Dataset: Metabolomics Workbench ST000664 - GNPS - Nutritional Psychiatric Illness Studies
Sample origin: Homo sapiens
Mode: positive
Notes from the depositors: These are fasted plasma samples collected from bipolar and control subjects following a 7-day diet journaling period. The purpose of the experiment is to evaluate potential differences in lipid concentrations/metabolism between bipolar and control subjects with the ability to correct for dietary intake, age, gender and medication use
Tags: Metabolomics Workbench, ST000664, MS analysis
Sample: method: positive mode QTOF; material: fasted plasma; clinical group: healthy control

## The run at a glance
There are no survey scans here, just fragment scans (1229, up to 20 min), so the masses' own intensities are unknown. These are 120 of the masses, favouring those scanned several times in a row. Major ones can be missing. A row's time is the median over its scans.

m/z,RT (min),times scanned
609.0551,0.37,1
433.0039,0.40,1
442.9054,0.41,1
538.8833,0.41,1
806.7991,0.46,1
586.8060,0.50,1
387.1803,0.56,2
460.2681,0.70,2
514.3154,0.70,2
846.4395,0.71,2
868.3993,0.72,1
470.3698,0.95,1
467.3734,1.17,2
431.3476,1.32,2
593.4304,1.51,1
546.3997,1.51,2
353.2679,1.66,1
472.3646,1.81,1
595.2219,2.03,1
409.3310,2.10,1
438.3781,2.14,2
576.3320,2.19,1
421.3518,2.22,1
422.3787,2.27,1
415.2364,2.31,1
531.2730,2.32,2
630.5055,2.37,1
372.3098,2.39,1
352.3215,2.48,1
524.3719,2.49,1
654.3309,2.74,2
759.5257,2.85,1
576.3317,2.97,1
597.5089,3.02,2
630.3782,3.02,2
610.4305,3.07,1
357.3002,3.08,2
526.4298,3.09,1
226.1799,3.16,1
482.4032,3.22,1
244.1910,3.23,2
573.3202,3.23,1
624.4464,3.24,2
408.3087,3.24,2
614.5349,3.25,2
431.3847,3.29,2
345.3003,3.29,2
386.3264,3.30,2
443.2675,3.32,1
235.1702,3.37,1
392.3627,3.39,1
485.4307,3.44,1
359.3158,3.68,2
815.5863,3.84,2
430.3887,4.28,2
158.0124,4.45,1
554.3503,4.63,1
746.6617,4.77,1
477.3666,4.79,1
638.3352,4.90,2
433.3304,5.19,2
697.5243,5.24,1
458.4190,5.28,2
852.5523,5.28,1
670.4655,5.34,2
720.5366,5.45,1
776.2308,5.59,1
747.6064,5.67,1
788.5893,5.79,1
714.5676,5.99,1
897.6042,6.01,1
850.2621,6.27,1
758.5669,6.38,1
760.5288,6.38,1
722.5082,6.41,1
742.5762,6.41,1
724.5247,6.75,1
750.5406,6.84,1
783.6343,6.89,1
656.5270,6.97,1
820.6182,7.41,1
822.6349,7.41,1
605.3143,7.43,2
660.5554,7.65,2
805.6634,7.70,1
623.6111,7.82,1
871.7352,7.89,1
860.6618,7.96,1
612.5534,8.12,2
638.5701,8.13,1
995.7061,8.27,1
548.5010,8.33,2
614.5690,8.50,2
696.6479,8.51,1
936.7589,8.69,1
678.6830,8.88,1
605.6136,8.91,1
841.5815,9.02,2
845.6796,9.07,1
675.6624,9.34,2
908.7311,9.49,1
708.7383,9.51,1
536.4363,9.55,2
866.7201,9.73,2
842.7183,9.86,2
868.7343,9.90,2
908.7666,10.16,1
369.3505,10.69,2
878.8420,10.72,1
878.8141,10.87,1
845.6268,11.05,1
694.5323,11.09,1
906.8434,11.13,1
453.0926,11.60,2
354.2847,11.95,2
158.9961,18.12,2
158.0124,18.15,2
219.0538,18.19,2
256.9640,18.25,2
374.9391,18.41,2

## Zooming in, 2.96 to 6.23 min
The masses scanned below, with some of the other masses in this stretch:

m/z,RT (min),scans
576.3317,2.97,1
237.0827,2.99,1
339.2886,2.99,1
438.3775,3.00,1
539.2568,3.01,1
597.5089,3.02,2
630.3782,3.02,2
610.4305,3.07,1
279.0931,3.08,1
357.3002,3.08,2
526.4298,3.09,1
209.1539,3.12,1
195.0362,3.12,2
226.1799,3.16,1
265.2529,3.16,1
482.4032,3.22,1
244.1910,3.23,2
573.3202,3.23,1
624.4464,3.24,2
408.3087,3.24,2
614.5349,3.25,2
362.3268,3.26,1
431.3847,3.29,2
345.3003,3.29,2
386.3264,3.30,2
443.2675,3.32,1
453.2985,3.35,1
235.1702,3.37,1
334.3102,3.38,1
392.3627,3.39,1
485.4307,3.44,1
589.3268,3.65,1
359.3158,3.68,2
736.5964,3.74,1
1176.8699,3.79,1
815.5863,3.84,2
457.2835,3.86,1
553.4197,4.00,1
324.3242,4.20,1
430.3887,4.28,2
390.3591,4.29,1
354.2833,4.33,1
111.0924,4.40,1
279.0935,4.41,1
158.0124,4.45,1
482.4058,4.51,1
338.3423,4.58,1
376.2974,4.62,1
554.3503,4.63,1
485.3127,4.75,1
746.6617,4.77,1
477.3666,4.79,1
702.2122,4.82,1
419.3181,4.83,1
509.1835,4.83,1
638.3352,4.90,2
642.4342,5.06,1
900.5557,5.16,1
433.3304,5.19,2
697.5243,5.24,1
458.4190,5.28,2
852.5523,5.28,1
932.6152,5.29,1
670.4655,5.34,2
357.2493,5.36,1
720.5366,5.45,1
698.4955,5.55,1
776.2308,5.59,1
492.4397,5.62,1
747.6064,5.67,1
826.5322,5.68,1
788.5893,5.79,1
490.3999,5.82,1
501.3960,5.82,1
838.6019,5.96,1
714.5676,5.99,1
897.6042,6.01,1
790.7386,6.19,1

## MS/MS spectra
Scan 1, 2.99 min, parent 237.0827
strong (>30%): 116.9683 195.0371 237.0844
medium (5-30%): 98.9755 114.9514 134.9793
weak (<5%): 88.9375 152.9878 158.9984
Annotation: Reads as inorganic or metal-containing ion. Estimated probability 0.93.

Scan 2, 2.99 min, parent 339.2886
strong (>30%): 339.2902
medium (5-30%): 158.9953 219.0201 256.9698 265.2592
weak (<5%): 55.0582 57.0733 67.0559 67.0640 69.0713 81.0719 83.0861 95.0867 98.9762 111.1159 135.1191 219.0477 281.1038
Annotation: Tentative composition C21H39O3+. This scan alone may not settle the call.

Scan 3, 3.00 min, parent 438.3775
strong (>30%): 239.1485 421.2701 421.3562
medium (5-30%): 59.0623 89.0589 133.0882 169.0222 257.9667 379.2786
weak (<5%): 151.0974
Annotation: Mass differences fit NH3 to 421.3562. Low-mass fragments fit 89.0589 C4H9O2+. Often a marker: 89.0589 (polyethylene glycol unit); isomers are possible.

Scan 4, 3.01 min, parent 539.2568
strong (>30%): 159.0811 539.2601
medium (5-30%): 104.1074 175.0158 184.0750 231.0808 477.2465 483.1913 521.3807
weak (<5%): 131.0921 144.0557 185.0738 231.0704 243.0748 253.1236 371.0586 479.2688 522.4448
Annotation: Low-mass fragments fit 104.1074 C5H14NO+. Often a marker: 104.1074 (choline); isomers are possible.

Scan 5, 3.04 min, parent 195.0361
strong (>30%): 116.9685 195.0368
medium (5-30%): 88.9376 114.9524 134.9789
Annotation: Reads as inorganic or metal-containing ion. Estimated probability 0.80.

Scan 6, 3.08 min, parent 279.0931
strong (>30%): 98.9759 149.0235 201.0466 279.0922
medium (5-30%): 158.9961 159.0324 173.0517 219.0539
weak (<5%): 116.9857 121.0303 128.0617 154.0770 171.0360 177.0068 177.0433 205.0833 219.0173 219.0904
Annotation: Mass differences fit C6H6 to 201.0466. [M+H]+ of C18H15OP: Triphenylphosphine oxide, O=P(c1ccccc1)(c1ccccc1)c1ccccc1, or an isomer much like it.

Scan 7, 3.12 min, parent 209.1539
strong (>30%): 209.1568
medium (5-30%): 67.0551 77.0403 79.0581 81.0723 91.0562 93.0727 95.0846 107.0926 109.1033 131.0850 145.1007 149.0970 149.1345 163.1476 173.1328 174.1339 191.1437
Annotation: Mass differences fit H2O to 191.1437, C2H4O2 to 149.1345. Low-mass fragments fit 149.0970 C10H13O+, 67.0551 C5H7+.

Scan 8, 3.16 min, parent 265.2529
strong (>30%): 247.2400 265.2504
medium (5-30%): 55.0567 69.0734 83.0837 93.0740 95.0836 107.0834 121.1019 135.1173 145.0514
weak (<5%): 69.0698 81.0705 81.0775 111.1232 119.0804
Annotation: Low-mass fragments fit 135.1173 C10H15+, 121.1019 C9H13+, 81.0705 C6H9+, 69.0698 C5H9+.

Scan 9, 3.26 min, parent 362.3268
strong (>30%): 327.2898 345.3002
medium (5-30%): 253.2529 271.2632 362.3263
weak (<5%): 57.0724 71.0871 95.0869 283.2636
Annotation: Likely the lipid MG 17:0 (C20H40O4, [M+NH4]+). Estimated probability 0.83.

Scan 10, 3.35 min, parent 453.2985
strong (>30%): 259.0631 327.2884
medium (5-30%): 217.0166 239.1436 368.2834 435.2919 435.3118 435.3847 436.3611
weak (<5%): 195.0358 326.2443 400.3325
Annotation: Mass differences fit H2O to 435.2919. Tentative composition C22H46O7P+. This scan alone may not settle the call.

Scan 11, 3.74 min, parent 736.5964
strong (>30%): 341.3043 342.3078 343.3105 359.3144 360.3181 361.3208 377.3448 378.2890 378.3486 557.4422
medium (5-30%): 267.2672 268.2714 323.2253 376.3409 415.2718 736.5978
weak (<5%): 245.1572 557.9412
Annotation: Tentative formulas, best first: C44H83NO5P+ 0.12.

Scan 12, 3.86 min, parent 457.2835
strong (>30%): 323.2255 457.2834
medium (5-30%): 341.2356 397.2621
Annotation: Tentative formulas, best first: C30H37N2O2+ 0.15.

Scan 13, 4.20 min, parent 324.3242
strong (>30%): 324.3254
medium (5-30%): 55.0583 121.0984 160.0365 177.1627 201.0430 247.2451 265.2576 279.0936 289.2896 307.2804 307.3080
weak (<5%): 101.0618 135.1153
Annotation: Mass differences fit H2O + NH3 to 289.2896. The ion is C21H42NO+. This scan alone may not settle the call.

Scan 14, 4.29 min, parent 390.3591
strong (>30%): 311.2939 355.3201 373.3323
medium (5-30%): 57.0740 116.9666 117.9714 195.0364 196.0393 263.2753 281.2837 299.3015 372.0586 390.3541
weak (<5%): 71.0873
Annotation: Fragments: 373.3323 C22H45O4+, 355.3201 C22H43O3+, 311.2939 C20H39O2+, 281.2837 C19H37O+, 263.2753 C19H35+. Likely formula C22H44O4 ([M+NH4]+, ion C22H48NO4+). Estimated probability 0.99. Class: Glycerolipids.

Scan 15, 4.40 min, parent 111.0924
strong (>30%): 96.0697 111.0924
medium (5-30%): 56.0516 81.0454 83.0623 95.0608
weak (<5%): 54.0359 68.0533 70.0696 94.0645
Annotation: Mass differences fit C2H4 to 83.0623. Low-mass fragments fit 95.0608 C5H7N2+, 81.0454 C4H5N2+.

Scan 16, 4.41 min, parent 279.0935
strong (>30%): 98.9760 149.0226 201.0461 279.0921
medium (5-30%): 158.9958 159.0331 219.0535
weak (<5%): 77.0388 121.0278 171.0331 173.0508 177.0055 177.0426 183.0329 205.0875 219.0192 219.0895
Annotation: [M+H]+ of C18H15OP: Triphenylphosphine oxide, O=P(c1ccccc1)(c1ccccc1)c1ccccc1, or an isomer much like it.

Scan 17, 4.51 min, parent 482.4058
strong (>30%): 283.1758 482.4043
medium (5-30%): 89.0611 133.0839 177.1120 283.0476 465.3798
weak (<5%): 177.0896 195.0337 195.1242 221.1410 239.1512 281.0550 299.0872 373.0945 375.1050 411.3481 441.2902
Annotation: Likely formula C25H52O7 ([M+NH4]+, ion C25H56NO7+). This scan alone may not settle the call. Estimated probability 0.77.
Ranked candidates for C25H52O7 [M+NH4]+: 18% CCCCCCCCCCCCCOCCOCCOCCOCCOCCOCCO; 7% CCCCCCCCCCCC(C)OCCOCCOCCOCCOCCOCCO (in silico); 75% other

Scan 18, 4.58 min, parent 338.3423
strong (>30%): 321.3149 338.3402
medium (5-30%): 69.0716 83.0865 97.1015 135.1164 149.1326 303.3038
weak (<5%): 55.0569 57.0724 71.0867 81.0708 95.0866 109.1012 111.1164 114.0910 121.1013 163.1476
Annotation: Fragments: 321.3149 C22H41O+, 303.3038 C22H39+, 149.1326 C11H17+, 135.1164 C10H15+, 97.1015 C7H13+, 83.0865 C6H11+. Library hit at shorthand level: FA 22:1 amide | C22H43NO | [M+H]+.

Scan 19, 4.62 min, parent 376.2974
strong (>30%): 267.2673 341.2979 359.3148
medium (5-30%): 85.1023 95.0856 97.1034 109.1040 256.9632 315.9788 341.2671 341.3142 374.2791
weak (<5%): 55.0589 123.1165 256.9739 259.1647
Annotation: Comes out with scan 18, and together they fit one molecule, C22H43NO, as [M+H]+ there and [M+K]+ here. From this scan alone: Low-mass fragments fit 95.0856 C7H11+, 85.1023 C6H13+.

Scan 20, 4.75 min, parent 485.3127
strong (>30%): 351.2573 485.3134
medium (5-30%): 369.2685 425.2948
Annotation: Mass differences fit C2H4O2 to 425.2948. Tentative formulas, best first: C32H41N2O2+ 0.09.

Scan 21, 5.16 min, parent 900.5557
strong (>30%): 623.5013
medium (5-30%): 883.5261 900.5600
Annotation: Likely formula C47H79O13P ([M+NH4]+, ion C47H83NO13P+). Estimated probability 0.82.

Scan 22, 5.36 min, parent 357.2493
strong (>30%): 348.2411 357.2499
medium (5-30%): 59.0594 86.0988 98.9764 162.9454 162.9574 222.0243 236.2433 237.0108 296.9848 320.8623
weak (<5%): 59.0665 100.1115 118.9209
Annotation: Low-mass fragments fit 100.1115 C6H14N+, 59.0594 C2H7N2+.

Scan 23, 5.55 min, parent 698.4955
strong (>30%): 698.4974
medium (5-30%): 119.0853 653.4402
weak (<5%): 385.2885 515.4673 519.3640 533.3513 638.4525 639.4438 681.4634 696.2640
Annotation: Mass differences fit C2H7N to 653.4402. Low-mass fragments fit 119.0853 C9H11+.

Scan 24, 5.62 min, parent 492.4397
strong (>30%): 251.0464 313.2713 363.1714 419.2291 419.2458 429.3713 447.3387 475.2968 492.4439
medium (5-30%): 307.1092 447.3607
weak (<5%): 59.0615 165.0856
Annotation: Tentative composition C31H58NO3+. Some main peaks are unassigned, so the spectrum may be mixed.

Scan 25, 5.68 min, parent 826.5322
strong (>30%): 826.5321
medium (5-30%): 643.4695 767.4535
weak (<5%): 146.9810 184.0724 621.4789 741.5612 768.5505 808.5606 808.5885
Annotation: Likely formula C46H78NO8P ([M+Na]+, ion C46H78NNaO8P+).

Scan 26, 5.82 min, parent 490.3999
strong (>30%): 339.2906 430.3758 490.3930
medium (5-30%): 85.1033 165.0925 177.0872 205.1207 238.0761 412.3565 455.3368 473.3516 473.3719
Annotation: Mass differences fit C6H6 to 412.3565. Low-mass fragments fit 165.0925 C10H13O2+.

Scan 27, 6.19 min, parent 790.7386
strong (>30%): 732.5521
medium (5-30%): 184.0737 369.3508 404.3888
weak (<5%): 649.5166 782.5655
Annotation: Tentative composition C54H96NO2+. Some main peaks are unassigned, so the spectrum may be mixed.

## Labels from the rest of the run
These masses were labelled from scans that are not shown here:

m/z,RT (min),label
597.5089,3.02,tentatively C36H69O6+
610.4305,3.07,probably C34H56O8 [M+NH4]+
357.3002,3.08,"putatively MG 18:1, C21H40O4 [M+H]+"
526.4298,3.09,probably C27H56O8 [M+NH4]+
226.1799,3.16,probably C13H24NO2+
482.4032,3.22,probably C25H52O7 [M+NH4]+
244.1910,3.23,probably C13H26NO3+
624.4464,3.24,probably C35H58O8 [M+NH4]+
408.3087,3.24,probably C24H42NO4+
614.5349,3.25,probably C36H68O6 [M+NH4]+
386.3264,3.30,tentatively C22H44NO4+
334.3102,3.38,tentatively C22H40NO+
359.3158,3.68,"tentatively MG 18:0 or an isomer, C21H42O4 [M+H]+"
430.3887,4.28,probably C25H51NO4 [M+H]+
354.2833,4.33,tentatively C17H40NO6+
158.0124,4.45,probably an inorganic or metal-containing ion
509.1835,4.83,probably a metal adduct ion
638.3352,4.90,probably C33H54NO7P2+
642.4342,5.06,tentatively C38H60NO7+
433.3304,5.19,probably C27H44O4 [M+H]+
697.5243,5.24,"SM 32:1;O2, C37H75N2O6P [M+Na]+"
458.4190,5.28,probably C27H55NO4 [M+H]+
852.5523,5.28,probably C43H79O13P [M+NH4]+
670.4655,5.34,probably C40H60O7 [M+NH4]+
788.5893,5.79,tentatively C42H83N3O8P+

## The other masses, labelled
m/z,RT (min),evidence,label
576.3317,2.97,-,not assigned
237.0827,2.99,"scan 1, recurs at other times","probably an inorganic or metal-containing ion (perhaps background, or a peak's tail)"
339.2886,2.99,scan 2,tentatively C21H39O3+
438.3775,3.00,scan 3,not assigned
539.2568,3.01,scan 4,not assigned
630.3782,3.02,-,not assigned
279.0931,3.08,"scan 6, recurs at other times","likely Triphenylphosphine oxide or an isomer, C18H15OP [M+H]+, usually a lab contaminant (perhaps background, or a peak's tail)"
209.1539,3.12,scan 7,not assigned
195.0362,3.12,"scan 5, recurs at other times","probably an inorganic or metal-containing ion (perhaps background, or a peak's tail)"
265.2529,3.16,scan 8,not assigned
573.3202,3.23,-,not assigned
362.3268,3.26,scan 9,"likely MG 17:0, C20H40O4 [M+NH4]+"
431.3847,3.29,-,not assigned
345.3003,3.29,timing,probably [M+H]+ of the molecule that gives 362.3268 (likely MG 17:0)
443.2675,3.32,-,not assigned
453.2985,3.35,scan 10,tentatively C22H46O7P+
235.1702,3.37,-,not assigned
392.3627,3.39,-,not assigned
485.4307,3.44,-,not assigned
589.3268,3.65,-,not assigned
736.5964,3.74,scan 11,not assigned
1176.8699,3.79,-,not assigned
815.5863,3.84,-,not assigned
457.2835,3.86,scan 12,not assigned
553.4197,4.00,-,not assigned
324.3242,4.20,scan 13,probably C21H42NO+
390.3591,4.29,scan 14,probably C22H44O4 [M+NH4]+
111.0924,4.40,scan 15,not assigned
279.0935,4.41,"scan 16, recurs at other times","likely Triphenylphosphine oxide or an isomer, C18H15OP [M+H]+, usually a lab contaminant (perhaps background, or a peak's tail)"
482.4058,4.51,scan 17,probably C25H52O7 [M+NH4]+
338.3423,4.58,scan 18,"putatively FA 22:1 amide, C22H43NO [M+H]+, usually a lab contaminant"
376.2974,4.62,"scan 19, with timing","probably [M+K]+ of the molecule that gives 338.3423 (putatively FA 22:1 amide), usually a lab contaminant"
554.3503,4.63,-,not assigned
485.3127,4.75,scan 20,not assigned
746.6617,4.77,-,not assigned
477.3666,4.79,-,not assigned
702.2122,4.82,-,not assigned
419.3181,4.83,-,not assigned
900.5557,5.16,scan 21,probably C47H79O13P [M+NH4]+
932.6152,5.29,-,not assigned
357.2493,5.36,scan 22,not assigned
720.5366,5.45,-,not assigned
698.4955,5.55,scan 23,not assigned
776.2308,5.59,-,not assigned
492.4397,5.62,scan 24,tentatively C31H58NO3+ (the spectrum may be mixed)
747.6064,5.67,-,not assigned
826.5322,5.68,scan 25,probably C46H78NO8P [M+Na]+
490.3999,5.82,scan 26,not assigned
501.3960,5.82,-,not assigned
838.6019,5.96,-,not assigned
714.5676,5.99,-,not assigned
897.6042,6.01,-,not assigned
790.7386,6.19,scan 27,tentatively C54H96NO2+ (the spectrum may be mixed)

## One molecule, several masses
- At 3.26 min, 2 masses probably come from one molecule, likely MG 17:0 (C20H40O4): 362.3268 [M+NH4]+ and 345.3003 [M+H]+.
- At 4.58 min, 2 masses probably come from one molecule, putatively FA 22:1 amide (C22H43NO), usually a lab contaminant: 338.3423 [M+H]+ and 376.2974 [M+K]+.